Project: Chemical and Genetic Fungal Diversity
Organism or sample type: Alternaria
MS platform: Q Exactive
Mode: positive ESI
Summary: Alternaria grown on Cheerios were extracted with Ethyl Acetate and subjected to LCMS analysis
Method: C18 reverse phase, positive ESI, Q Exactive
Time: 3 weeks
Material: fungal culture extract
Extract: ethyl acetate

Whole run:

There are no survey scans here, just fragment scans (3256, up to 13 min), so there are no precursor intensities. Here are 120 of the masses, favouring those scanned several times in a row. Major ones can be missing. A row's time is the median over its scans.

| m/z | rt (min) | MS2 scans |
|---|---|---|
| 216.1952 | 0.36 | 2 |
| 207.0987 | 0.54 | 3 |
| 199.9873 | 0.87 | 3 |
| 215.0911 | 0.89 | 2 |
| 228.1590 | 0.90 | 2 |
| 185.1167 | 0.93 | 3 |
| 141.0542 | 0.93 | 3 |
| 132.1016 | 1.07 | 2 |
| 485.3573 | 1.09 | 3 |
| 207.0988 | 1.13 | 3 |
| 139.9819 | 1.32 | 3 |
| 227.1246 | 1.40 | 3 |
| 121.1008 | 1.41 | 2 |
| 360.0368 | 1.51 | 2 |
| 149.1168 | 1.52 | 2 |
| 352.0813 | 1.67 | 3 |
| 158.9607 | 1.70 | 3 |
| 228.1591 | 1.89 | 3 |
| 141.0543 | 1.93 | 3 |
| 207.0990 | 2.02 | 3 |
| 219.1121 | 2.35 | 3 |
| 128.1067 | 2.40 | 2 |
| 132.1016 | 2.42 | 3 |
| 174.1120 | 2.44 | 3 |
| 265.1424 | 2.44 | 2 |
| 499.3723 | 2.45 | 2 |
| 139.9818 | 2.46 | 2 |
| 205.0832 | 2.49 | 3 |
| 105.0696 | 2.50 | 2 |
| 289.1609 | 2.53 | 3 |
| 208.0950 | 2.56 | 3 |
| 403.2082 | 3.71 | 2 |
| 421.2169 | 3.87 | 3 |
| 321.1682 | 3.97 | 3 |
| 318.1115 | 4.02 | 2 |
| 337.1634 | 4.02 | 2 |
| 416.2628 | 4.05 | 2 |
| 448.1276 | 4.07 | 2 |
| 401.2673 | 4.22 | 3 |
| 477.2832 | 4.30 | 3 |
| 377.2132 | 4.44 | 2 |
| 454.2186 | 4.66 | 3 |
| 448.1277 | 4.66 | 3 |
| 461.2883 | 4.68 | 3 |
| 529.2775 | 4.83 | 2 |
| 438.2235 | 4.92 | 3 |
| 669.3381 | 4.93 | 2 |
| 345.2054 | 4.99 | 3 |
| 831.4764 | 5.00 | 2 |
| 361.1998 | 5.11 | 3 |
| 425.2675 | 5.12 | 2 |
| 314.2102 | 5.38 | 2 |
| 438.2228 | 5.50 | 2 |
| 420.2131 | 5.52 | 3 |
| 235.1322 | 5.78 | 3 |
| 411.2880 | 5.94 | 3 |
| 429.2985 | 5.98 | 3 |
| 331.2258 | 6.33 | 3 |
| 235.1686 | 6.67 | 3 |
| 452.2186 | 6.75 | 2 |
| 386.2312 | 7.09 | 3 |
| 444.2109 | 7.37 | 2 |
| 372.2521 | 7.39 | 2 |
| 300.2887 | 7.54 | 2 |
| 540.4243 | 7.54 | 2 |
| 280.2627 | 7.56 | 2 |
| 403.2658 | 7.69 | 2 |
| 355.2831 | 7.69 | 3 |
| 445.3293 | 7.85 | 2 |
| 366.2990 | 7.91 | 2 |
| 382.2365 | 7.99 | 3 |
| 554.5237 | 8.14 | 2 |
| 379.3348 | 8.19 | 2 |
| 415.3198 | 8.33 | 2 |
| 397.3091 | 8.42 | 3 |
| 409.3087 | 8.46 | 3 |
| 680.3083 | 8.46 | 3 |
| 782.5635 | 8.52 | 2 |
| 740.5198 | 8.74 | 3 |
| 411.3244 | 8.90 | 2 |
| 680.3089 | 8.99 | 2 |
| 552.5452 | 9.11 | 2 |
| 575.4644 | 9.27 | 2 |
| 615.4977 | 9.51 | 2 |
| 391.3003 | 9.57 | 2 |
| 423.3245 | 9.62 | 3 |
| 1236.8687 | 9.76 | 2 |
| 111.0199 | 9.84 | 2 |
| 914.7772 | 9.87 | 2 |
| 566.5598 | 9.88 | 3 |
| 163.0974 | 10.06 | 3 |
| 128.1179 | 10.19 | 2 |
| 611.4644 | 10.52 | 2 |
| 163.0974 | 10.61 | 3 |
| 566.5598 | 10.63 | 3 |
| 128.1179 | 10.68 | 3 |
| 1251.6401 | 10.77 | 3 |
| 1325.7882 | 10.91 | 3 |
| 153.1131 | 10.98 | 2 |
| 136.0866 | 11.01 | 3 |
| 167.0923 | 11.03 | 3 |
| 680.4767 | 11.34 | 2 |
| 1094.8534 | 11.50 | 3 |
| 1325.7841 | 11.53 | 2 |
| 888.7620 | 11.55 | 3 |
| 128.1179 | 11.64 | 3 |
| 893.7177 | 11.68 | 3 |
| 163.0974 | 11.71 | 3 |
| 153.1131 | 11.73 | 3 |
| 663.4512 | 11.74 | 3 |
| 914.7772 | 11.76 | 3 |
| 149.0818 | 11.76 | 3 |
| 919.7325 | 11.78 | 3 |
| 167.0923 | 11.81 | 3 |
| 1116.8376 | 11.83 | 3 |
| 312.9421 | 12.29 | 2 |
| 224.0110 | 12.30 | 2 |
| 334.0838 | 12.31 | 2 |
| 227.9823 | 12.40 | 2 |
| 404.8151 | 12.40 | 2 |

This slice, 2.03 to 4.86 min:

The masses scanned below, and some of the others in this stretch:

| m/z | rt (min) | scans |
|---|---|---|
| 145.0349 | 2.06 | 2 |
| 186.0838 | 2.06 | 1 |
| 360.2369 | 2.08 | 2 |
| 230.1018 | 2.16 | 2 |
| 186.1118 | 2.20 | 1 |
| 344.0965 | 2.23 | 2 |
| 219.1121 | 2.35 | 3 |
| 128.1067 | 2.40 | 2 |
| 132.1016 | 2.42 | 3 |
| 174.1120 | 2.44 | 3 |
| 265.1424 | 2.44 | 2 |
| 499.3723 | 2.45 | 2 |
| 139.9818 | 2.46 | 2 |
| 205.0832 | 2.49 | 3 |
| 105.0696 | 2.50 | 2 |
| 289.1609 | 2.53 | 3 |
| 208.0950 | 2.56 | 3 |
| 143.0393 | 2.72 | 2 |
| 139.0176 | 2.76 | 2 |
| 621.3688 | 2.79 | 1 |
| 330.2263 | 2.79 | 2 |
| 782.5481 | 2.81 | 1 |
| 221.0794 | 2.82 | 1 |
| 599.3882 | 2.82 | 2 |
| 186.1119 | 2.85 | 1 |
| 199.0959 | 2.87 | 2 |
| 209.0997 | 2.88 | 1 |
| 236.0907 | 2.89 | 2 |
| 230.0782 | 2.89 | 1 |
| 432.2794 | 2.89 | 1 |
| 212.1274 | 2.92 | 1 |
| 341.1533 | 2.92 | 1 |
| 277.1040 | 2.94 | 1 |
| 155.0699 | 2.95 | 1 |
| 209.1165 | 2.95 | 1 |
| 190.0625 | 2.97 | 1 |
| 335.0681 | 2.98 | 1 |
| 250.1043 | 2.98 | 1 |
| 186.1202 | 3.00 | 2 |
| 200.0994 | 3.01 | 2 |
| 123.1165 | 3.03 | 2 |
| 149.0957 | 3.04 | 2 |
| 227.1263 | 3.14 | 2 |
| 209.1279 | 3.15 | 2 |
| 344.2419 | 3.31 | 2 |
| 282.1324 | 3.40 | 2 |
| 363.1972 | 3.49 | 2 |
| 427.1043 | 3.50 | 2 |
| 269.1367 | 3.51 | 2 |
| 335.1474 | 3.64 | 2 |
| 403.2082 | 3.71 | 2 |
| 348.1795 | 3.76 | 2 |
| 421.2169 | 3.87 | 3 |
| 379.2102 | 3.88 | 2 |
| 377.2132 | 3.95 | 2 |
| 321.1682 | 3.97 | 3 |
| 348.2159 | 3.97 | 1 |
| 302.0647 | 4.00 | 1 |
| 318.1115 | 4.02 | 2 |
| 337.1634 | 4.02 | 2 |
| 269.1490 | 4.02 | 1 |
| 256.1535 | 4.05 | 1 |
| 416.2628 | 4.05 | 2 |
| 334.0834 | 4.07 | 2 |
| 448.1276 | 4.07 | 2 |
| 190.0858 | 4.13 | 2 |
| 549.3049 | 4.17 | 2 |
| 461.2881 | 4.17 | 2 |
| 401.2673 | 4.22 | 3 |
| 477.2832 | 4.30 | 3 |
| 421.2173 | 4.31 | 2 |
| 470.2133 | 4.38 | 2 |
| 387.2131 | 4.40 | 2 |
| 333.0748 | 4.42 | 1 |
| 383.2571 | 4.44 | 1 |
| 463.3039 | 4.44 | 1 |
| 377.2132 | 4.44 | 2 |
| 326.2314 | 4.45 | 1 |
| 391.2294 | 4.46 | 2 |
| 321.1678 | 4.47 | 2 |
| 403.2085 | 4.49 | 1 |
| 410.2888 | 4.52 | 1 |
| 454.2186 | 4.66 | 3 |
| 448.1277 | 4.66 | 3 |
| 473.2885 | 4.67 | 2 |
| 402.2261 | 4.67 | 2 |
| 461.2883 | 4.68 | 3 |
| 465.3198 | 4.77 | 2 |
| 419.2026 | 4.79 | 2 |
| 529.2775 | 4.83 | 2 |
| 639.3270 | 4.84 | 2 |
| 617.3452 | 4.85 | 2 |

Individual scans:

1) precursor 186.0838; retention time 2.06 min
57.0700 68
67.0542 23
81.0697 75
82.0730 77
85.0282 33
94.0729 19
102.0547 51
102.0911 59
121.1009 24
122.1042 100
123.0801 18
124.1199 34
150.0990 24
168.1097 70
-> Ion formula probably C9H13O4+. What was isolated is the M+1 isotope of that ion.

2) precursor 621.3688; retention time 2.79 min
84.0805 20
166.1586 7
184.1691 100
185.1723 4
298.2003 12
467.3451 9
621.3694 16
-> Fragments with one fitting formula: 166.1586 C11H20N+, 84.0805 C5H10N+. Formula candidates: C28H53N4O11+ 0.10.

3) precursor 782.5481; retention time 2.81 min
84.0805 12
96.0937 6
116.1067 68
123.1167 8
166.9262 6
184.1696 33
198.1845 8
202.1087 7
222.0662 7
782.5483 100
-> Fragments with one fitting formula: 123.1167 C9H15+, 116.1067 C6H14NO+, 84.0805 C5H10N+.

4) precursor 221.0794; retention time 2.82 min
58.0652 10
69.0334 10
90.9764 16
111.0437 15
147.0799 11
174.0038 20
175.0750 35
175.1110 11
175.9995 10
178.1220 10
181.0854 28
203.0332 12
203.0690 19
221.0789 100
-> Losses from the precursor: H2O to 203.0690, CH2O2 to 175.0750, C2H2O3 to 147.0799. The ion is C12H13O4+. A better scan would help confirm this.

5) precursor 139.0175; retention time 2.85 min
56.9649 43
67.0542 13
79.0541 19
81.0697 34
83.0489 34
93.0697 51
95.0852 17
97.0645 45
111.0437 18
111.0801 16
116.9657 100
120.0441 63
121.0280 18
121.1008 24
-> No confident match or formula.

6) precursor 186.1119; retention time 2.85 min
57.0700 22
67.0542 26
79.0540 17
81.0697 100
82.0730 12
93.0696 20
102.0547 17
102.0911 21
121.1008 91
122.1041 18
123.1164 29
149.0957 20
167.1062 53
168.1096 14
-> Losses from the precursor: C5H7NO3 to 57.0700. Likely formula C9H15NO3 ([M+H]+, ion C9H16NO3+). A better scan would help confirm this.
Ranked candidates for C9H15NO3 [M+H]+:
- CC(=O)CC(=O)NC(=O)CC(C)C (in silico), p=0.06
- 2-methyl-N-(3-oxobutanoyl)butanamide, CCC(C)C(=O)NC(=O)CC(C)=O, p=0.05
- N-(3-oxobutanoyl)pentanamide, CCCCC(=O)NC(=O)CC(C)=O, p=0.04
- other, p=0.85

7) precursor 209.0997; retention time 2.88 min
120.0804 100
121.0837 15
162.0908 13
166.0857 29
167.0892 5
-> Likely N-acetylphenylalanine, CC(=O)NC(Cc1ccccc1)C(=O)O (C11H13NO3, [M+H]+). Class: Carboxylic acids and derivatives. What was isolated is the M+1 isotope of that ion.

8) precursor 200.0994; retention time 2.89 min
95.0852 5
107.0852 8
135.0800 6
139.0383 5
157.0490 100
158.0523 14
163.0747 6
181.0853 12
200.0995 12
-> Likely formula C10H14O4 ([M+H]+, ion C10H15O4+). What was isolated is the M+1 isotope of that ion.

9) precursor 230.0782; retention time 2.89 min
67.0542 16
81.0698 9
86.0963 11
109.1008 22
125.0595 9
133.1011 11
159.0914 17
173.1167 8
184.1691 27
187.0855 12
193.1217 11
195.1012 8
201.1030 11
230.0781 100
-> The ion is C11H13NNaO3+. Another ion of the same compound would help confirm this.

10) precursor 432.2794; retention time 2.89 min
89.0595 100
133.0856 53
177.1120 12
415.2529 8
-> Likely Nonaethylene glycol, OCCOCCOCCOCCOCCOCCOCCOCCOCCO (C18H38O10, [M+NH4]+). Class: Organooxygen compounds.
Ranked candidates for C18H38O10 [M+NH4]+:
- Nonaethylene glycol, OCCOCCOCCOCCOCCOCCOCCOCCOCCO, p=0.88
- other, p=0.12

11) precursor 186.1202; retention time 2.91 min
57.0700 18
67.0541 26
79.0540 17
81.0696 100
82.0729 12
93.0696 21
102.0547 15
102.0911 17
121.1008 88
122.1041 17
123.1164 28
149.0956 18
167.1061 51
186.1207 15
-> Likely formula C10H16O3 ([M+H]+, ion C10H17O3+). What was isolated is the M+1 isotope of that ion.

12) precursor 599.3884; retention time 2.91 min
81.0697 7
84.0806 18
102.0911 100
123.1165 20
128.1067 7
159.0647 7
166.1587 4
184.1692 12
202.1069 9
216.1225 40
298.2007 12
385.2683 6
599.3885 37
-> Formula candidates: C31H55N2O9+ 0.65. Under C31H55N2O9+: fragments: 298.2007 C16H28NO4+, 216.1225 C10H18NO4+, 184.1692 C11H22NO+, 123.1165 C9H15+, 102.0911 C5H12NO+, 84.0806 C5H10N+.

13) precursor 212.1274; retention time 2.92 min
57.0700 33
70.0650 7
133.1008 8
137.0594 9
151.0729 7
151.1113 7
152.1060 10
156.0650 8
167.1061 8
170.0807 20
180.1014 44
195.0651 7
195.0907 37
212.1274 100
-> Losses from the precursor: CH4O to 180.1014, C3H6 to 170.0807, C4H8 to 156.0650, C2H4O2 to 152.1060. Fragments: 180.1014 C10H14NO2+, 170.0807 C8H12NO3+, 152.1060 C9H14NO+, 57.0700 C4H9+. Likely formula C11H17NO3 ([M+H]+, ion C11H18NO3+).

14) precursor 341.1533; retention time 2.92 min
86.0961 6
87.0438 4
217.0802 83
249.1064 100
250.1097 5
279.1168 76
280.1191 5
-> Peaks explained: 279.1168 C9H16N6NaO3+, 249.1064 C8H14N6NaO2+, 86.0961 C5H12N+. Likely formula C11H22N6O5 ([M+Na]+, ion C11H22N6NaO5+).
Ranked candidates for C11H22N6O5 [M+Na]+:
- COCNc1nc(N(CO)COC)nc(N(CO)COC)n1, p=0.20
- COCN(CO)c1nc(NCO)nc(N(COC)COC)n1, p=0.17
- other, p=0.63

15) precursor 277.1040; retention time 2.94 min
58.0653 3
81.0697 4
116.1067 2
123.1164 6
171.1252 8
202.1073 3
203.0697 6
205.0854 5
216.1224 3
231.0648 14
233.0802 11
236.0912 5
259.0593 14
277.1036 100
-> Fragments with one fitting formula: 123.1164 C9H15+, 116.1067 C6H14NO+, 81.0697 C6H9+, 58.0653 C3H8N+.

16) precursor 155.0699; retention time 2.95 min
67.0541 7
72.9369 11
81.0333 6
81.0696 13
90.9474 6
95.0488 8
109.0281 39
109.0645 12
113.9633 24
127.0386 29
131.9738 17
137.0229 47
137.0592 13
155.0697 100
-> Losses from the precursor: H2O to 137.0592, C2H4 to 127.0386, C2H6O to 109.0281, C2H2O3 to 81.0696. Ion formula probably C8H11O3+.

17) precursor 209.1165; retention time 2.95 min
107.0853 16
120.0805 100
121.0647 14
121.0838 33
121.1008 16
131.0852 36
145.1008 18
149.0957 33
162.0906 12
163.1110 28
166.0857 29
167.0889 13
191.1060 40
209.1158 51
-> Losses from the precursor: H2O to 191.1060, CH2O2 to 163.1110, C2H4O2 to 149.0957, CH2O2 + H2O to 145.1008. Fragments with one fitting formula: 163.1110 C11H15O+, 149.0957 C10H13O+, 145.1008 C11H13+, 131.0852 C10H11+, 107.0853 C8H11+.

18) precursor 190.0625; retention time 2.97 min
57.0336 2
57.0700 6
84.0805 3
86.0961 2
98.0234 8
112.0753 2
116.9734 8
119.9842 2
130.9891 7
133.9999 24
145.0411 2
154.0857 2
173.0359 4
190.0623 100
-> Losses from the precursor: NH3 to 173.0359, C4H8 to 133.9999, C3H9N to 130.9891. Peaks explained: 133.9999 C4H5ClNO2+, 130.9891 C5H4ClO2+, 116.9734 C4H2ClO2+, 98.0234 C4H4NO2+. Likely formula C8H12ClNO2 ([M+H]+, ion C8H13ClNO2+).

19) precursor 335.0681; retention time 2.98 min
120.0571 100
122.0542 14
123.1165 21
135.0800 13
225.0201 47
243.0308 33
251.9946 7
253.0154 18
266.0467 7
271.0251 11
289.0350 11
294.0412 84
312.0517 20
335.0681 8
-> Fragments with one fitting formula: 135.0800 C9H11O+, 123.1165 C9H15+.

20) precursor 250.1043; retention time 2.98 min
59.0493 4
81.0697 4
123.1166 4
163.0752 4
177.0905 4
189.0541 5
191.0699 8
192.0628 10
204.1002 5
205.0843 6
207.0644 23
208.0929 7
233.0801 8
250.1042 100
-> Losses from the precursor: C2H2O to 208.0929, CH3NO to 205.0843, CH2O2 to 204.1002. Likely formula C11H17NO4 ([M+Na]+, ion C11H17NNaO4+). A better scan would help confirm this.

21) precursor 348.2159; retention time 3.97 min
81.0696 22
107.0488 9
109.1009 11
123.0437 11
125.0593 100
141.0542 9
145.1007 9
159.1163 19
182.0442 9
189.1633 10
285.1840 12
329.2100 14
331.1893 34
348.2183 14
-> Likely formula C20H26O4 ([M+NH4]+, ion C20H30NO4+).

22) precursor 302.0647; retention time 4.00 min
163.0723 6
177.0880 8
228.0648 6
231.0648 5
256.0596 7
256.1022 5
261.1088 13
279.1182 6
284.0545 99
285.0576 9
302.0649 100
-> Peaks explained: 284.0545 C15H10NO5+, 256.0596 C14H10NO4+. Likely formula C15H11NO6 ([M+H]+, ion C15H12NO6+).

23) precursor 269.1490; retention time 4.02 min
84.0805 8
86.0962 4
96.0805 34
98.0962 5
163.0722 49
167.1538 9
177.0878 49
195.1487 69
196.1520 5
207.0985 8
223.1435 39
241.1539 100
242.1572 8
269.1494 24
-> Fragments: 241.1539 C12H21N2O3+, 195.1487 C11H19N2O+. Likely formula C13H20N2O4 ([M+H]+, ion C13H21N2O4+).
Ranked candidates for C13H20N2O4 [M+H]+:
- Gramipiperazine B, CCC(C)C1NC(=O)C2CCCC(C(=O)O)N2C1=O, p=0.25
- CC(C)CC1NC(=O)C2CCCC(C(=O)O)N2C1=O (in silico), p=0.03
- other, p=0.72

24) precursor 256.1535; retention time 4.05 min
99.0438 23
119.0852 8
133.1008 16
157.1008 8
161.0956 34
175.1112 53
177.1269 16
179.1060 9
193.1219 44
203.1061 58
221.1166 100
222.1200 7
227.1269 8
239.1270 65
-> Likely formula C13H18O4 ([M+NH4]+, ion C13H22NO4+).
Ranked candidates for C13H18O4 [M+NH4]+:
- CC12CCC(O)(CC=CC3CC(=O)OC3C1)O2, p=0.06
- CC12CCC(=O)C(CCC(=O)O)C1CCC2=O, p=0.05
- other, p=0.89

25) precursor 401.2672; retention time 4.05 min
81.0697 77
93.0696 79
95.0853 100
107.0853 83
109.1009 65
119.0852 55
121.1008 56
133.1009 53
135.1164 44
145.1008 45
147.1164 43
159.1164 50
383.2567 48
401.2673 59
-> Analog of terpestacin (CC1=CCC2(C)C(=O)C(=O)C(=C(C)CO)C2CCC(C)C(O)CCC(C)=CCC1); mass difference -2.0157, -H2. Formula C25H36O4, [M+H]+. Likely change: two fewer hydrogens (one more ring or double bond). The scaffold is a hypothesis.

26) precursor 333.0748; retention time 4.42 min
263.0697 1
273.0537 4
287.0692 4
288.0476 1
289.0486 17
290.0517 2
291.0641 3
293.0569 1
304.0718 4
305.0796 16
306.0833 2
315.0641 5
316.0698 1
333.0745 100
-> Fragments: 315.0641 C20H11O4+, 305.0796 C19H13O4+, 291.0641 C18H11O4+, 287.0692 C19H11O3+. The ion is C20H13O5+.
Ranked candidates for C20H12O5 [M+H]+:
- O=C1CCC(O)=c2c1c(O)cc1c3ccc(O)c4c3-c(ccc4=O)c21, p=0.22
- 1,4,9-trihydroxy-1,2-dihydroperylene-3,10-dione, O=c1ccc2c3c(c4ccc(O)c5c(=O)ccc2c45)C(O)CC(O)=c13, p=0.20
- Halenaquinone, CC12CCC(=O)c3coc(c31)C(=O)c1cc3c(cc12)C(=O)C=CC3=O, p=0.07
- other, p=0.51

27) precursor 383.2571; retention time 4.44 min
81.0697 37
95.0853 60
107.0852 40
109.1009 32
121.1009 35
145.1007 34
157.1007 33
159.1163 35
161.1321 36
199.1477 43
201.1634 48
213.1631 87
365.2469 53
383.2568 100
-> Ion formula probably C25H35O3+.

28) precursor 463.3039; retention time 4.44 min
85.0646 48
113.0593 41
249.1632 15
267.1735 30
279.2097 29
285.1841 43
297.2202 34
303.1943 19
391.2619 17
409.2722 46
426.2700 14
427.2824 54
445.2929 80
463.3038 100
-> The ion is C27H43O6+. Class: Steroids and steroid derivatives.

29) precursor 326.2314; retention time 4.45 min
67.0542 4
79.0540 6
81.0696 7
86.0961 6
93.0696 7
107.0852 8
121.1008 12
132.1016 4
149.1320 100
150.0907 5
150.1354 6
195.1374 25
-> The ion is C18H32NO4+.

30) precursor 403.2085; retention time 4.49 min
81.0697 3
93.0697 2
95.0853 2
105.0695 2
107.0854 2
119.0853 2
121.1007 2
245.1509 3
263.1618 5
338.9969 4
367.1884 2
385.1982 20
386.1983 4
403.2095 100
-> Likely formula C21H32O6 ([M+Na]+, ion C21H32NaO6+).

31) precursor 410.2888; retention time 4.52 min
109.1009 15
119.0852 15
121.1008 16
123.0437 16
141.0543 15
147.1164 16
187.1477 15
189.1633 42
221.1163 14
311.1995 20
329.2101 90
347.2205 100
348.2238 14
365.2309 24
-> Likely formula C23H36O5 ([M+NH4]+, ion C23H40NO5+).

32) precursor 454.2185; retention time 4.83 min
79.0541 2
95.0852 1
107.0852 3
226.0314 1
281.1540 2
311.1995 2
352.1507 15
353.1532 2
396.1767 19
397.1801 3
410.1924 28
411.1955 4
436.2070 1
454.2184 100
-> Likely formula C24H33NO6 ([M+Na]+, ion C24H33NNaO6+).

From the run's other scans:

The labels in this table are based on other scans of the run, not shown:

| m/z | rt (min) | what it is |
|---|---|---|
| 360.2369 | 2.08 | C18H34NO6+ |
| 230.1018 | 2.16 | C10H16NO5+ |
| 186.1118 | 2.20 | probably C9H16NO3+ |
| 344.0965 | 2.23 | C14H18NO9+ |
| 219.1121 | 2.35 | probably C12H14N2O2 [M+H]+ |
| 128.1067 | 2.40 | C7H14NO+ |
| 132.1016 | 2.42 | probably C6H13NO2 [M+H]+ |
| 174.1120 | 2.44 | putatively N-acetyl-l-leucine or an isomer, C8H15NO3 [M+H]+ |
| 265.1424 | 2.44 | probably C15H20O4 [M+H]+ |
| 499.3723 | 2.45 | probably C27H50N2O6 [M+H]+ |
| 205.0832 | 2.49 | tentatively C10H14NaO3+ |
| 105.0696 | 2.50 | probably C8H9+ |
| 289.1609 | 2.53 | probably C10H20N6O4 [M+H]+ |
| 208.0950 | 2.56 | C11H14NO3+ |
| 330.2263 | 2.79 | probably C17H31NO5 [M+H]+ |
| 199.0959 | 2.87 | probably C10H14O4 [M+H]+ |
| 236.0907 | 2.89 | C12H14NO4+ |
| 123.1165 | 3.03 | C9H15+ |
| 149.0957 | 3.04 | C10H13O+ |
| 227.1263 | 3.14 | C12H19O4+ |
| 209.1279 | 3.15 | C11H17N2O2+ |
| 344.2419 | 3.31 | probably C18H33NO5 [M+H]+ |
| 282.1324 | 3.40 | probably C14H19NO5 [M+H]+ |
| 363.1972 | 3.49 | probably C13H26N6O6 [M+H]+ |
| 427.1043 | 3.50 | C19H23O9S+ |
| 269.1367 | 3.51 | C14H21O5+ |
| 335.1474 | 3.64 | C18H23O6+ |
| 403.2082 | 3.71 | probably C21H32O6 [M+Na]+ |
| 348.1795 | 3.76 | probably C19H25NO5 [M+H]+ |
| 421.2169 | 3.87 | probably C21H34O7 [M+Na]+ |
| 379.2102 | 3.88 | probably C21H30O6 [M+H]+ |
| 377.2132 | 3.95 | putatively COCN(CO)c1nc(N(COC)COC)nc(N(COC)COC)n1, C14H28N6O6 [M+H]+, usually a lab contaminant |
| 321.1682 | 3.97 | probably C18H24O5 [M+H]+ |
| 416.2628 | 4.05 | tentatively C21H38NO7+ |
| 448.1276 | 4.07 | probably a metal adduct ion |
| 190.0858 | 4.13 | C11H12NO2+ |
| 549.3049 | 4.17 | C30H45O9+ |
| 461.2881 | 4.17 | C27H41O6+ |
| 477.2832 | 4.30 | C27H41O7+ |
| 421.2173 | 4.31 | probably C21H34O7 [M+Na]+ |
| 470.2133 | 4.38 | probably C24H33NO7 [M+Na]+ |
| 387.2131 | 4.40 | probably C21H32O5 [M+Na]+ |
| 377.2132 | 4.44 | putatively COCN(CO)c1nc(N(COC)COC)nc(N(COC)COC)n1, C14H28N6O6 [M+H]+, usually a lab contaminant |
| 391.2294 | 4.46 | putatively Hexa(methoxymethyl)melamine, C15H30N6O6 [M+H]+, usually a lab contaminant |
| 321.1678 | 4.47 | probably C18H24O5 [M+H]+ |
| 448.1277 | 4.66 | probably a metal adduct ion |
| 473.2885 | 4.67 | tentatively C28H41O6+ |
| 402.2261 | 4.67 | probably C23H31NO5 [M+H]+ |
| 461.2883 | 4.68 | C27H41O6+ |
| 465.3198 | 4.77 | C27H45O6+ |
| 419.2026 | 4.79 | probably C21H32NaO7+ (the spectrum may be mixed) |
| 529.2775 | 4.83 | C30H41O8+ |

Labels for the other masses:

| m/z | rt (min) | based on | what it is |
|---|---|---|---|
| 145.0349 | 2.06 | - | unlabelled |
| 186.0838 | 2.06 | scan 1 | perhaps an isotope peak of C9H13O4+ |
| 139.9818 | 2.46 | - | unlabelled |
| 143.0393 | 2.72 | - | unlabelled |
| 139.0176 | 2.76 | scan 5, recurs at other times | unlabelled (perhaps background, or a peak's tail) |
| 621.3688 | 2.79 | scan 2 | unlabelled |
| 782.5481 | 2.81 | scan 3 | unlabelled |
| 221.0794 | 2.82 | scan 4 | probably C12H13O4+ |
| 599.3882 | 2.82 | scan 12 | unlabelled |
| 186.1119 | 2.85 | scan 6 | probably C9H15NO3 [M+H]+ |
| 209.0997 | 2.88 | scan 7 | perhaps an isotope peak of C11H14NO3+ |
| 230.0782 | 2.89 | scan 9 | probably C11H13NNaO3+ |
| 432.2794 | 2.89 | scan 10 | likely Nonaethylene glycol, C18H38O10 [M+NH4]+, usually a lab contaminant |
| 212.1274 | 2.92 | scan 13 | probably C11H17NO3 [M+H]+ |
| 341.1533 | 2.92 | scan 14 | probably C11H22N6O5 [M+Na]+ |
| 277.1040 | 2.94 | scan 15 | unlabelled |
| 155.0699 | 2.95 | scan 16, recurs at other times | tentatively C8H11O3+ (perhaps background, or a peak's tail) |
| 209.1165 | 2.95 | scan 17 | unlabelled |
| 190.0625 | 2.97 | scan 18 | probably C8H12ClNO2 [M+H]+ |
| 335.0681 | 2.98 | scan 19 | unlabelled |
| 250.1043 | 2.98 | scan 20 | probably C11H17NO4 [M+Na]+ |
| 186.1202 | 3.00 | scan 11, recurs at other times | perhaps an isotope peak of C10H17O3+ (perhaps background, or a peak's tail) |
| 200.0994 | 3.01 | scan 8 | perhaps an isotope peak of C10H15O4+ |
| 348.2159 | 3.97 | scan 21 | probably C20H26O4 [M+NH4]+ |
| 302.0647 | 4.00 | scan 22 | probably C15H11NO6 [M+H]+ |
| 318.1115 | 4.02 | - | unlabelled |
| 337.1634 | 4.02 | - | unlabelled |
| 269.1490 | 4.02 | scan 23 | probably C13H20N2O4 [M+H]+ |
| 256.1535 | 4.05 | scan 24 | probably C13H18O4 [M+NH4]+ |
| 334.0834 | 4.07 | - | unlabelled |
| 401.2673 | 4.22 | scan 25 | probably C25H36O4 [M+H]+ |
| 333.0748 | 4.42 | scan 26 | C20H13O5+ |
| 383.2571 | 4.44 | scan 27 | tentatively C25H35O3+ |
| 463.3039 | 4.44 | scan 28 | C27H43O6+ |
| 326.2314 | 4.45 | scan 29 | C18H32NO4+ |
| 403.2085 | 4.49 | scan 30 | probably C21H32O6 [M+Na]+ |
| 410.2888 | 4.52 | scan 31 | probably C23H36O5 [M+NH4]+ |
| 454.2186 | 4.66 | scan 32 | probably C24H33NO6 [M+Na]+ |
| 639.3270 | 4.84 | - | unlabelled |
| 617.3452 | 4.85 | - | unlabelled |